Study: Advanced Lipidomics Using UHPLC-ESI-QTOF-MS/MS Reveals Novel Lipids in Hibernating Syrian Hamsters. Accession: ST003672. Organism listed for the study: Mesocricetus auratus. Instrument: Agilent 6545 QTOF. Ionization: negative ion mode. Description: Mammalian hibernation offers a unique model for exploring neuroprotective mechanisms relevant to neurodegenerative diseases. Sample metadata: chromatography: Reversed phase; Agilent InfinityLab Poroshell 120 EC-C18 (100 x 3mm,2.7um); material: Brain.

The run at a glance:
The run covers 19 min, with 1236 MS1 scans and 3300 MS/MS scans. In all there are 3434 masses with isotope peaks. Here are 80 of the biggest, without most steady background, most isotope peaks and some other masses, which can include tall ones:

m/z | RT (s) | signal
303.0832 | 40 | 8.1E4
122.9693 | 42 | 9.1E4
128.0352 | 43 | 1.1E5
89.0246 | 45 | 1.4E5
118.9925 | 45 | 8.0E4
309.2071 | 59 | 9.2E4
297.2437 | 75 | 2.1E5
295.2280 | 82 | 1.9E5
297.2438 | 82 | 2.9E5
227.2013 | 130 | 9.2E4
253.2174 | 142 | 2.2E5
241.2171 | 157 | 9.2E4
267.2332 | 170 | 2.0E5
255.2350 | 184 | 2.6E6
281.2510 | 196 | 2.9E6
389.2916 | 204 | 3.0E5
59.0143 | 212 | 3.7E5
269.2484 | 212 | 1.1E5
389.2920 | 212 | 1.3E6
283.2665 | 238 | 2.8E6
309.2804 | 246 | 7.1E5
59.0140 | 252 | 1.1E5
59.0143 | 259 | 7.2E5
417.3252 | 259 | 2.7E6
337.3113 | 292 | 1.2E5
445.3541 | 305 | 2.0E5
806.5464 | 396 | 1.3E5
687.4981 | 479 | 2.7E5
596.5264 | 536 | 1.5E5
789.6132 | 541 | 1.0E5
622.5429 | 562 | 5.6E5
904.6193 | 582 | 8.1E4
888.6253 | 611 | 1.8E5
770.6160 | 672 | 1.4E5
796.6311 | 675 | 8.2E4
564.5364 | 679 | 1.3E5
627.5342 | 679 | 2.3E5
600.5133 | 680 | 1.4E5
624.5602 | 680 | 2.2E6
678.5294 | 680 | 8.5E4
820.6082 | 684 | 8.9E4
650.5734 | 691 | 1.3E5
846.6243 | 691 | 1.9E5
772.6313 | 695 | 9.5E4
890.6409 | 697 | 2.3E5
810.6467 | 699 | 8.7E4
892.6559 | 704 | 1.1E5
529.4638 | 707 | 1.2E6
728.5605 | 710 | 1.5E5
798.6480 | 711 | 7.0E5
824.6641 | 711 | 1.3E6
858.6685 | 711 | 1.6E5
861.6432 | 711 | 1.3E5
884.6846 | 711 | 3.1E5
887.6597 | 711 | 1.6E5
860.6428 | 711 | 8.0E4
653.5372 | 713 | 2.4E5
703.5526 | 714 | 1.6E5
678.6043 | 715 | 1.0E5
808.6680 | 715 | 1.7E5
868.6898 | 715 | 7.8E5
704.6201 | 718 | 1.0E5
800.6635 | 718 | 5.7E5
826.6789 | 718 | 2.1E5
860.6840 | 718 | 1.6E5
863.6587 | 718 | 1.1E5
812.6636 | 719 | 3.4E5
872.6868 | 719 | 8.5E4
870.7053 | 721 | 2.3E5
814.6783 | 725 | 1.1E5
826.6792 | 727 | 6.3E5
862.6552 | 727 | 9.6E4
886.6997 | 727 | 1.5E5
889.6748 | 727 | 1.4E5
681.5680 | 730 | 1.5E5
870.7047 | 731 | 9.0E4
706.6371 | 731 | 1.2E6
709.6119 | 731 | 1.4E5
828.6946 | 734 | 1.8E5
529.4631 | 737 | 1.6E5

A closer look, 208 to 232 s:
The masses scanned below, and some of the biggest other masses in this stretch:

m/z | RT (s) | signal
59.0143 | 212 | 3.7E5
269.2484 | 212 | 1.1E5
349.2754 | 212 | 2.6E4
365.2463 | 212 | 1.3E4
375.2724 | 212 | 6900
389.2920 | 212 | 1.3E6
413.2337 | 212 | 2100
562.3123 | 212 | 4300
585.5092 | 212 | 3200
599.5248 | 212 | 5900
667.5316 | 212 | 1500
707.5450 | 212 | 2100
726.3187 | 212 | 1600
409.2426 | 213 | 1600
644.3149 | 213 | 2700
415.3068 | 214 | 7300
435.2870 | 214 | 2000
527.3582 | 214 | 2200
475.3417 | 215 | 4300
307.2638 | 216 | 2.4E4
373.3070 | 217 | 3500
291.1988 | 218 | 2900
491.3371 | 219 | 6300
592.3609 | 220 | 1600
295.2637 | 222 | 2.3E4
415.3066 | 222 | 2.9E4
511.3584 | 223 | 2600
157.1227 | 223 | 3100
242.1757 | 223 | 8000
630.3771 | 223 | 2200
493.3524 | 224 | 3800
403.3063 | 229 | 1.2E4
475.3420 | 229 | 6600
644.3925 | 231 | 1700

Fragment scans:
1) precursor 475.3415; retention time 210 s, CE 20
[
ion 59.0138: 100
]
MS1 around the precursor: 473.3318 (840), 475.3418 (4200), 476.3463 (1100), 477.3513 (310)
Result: Ion formula probably C29H47O5-. Confidence 0.85.
Peak assignments:
- 59.0138 C2H3O2-

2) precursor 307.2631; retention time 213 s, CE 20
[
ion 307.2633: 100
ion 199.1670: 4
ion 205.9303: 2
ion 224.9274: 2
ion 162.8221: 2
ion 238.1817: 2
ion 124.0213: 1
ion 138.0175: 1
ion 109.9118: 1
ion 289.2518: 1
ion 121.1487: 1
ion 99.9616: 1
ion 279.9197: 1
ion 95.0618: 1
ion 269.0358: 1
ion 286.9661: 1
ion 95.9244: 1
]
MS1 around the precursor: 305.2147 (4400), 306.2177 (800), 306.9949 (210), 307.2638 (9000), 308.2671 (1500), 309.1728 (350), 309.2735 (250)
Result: Ion formula probably C20H35O2-. A better scan would help confirm this.

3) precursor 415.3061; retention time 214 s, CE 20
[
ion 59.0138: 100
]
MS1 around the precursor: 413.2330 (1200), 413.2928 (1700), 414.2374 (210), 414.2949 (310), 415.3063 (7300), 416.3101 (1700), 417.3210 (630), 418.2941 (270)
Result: Ion formula probably C23H43O6-. Confidence 0.85.
Peak assignments:
- 59.0138 C2H3O2-

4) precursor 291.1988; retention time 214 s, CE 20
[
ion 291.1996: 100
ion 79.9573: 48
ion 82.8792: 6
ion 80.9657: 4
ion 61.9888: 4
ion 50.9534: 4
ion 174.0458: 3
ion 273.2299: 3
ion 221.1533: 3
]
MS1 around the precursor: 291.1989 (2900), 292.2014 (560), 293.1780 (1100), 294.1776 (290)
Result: Candidate ion formulas, none certain: C15H31O3S-, score 0.09. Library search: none.

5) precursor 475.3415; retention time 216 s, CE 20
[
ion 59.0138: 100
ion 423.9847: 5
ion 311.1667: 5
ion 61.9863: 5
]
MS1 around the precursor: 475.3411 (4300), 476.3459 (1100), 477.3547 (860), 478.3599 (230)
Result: Ion formula probably C29H47O5-. Confidence 0.81.
Peak assignments:
- 59.0138 C2H3O2-

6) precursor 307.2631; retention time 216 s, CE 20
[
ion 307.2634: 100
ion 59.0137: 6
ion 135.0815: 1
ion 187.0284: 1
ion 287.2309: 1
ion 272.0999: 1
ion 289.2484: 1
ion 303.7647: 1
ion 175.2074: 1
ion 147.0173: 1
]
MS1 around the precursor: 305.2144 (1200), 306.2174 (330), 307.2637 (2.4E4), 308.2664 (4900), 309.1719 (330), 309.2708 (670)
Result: Ion formula probably C20H35O2-. Confidence 0.89.
Peak assignments:
- 59.0137 C2H3O2-
- 135.0815 C9H11O- (C11H24O lost)
- 307.2634 precursor

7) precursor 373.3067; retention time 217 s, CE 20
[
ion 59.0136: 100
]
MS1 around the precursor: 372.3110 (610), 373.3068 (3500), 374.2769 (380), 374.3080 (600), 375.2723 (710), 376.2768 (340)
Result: Ion formula probably C20H41N2O4-. Confidence 0.52.
Peak assignments:
- 59.0136 C2H3O2-

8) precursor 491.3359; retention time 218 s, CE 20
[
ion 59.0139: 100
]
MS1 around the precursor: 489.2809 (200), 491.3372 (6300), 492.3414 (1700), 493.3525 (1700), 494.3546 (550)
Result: Ion formula probably C29H47O6-. Confidence 0.86.
Peak assignments:
- 59.0139 C2H3O2-

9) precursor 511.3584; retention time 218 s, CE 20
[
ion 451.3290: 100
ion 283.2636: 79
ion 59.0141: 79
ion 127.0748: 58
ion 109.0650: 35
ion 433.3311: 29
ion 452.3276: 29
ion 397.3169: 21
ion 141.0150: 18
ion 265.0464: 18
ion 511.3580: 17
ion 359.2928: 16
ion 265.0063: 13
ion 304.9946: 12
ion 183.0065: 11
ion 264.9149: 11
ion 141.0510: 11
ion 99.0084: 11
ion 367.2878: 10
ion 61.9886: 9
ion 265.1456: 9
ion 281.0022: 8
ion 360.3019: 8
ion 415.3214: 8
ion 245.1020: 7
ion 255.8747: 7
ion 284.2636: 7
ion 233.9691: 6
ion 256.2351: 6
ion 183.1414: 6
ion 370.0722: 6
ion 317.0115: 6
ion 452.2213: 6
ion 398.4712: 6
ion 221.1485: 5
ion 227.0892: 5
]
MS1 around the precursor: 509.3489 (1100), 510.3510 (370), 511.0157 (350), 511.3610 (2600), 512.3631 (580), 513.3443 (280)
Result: Small ions: 99.0084 C4H3O3-, 59.0141 C2H3O2-. Formula: undetermined. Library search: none.

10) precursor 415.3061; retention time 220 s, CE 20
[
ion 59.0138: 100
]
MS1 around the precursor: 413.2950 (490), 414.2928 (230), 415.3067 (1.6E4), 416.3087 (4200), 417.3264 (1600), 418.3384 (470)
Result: Ion formula probably C23H43O6-. A better scan would help confirm this. Confidence 0.85.
Peak assignments:
- 59.0138 C2H3O2-

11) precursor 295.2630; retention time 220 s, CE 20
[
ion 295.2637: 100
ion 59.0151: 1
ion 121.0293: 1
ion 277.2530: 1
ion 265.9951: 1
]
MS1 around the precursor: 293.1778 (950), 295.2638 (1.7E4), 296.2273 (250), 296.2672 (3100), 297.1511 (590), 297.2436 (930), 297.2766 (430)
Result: Ion formula C19H35O2-; adduct and structure open.

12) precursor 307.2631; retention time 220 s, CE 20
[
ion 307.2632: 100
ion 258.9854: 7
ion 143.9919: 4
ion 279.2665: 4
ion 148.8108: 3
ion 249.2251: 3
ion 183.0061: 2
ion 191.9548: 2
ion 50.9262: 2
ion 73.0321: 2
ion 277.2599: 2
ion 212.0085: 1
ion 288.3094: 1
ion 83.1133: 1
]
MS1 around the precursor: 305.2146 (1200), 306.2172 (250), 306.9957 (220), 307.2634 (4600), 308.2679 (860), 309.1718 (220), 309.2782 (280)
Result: Ion formula probably C20H35O2-. A better scan would help confirm this.

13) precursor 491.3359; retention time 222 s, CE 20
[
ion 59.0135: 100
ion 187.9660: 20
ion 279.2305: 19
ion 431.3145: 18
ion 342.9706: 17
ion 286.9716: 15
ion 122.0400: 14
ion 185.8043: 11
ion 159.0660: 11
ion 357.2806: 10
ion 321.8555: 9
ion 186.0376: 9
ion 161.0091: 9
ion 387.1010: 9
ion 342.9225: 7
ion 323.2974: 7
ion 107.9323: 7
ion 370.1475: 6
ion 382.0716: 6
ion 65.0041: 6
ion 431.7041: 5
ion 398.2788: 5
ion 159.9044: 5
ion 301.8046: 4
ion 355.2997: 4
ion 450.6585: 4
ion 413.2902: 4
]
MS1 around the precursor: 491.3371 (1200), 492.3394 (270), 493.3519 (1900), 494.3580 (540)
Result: Ion formula probably C29H47O6-. Confidence 0.60.
Peak assignments:
- 59.0135 C2H3O2-
- 65.0041 C4HO-
- 159.0660 C7H11O4-
- 161.0091 C5H5O6-
- 355.2997 C25H39O- (C4H8O5 lost)
- 357.2806 C24H37O2- (C5H10O4 lost)
- 413.2902 C23H41O6- (C6H6 lost)
- 431.3145 C27H43O4- (C2H4O2 lost)

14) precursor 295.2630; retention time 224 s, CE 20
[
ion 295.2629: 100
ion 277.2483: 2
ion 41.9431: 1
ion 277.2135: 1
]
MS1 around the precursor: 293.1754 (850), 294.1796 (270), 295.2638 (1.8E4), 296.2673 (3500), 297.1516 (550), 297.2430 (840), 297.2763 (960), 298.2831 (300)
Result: Ion formula C19H35O2-; adduct and structure open.

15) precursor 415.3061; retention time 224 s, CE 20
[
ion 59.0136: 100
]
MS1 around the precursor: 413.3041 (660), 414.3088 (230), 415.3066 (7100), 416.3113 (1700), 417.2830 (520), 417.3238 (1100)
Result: Ion formula probably C23H43O6-. Confidence 0.87.
Peak assignments:
- 59.0136 C2H3O2-

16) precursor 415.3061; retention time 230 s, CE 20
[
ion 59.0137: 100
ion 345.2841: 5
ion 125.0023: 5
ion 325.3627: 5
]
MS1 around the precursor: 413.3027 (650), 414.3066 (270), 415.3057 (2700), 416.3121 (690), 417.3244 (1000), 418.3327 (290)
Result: Ion formula probably C23H43O6-. Confidence 0.79.
Peak assignments:
- 59.0137 C2H3O2-

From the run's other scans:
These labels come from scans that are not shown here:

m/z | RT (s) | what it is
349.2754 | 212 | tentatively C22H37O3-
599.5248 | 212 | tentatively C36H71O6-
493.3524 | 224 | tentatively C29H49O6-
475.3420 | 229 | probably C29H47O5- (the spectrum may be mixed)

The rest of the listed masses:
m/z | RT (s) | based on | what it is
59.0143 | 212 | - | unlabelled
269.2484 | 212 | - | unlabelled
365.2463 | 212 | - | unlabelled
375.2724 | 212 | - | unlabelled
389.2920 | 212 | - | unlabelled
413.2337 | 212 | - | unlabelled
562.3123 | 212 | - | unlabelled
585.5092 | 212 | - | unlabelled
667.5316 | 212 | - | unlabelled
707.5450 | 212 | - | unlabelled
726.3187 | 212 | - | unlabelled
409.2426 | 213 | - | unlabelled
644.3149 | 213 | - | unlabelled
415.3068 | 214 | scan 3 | tentatively C23H43O6-
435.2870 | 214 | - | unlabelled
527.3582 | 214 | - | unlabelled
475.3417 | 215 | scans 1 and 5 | tentatively C29H47O5-
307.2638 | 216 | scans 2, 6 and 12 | tentatively C20H35O2-
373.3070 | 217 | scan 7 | tentatively C20H41N2O4-
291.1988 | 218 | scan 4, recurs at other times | unlabelled (perhaps background, or a peak's tail)
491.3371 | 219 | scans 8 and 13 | tentatively C29H47O6-
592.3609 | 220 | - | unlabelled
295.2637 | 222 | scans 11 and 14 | probably C19H35O2-
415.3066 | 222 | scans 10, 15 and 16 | tentatively C23H43O6-
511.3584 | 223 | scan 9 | unlabelled
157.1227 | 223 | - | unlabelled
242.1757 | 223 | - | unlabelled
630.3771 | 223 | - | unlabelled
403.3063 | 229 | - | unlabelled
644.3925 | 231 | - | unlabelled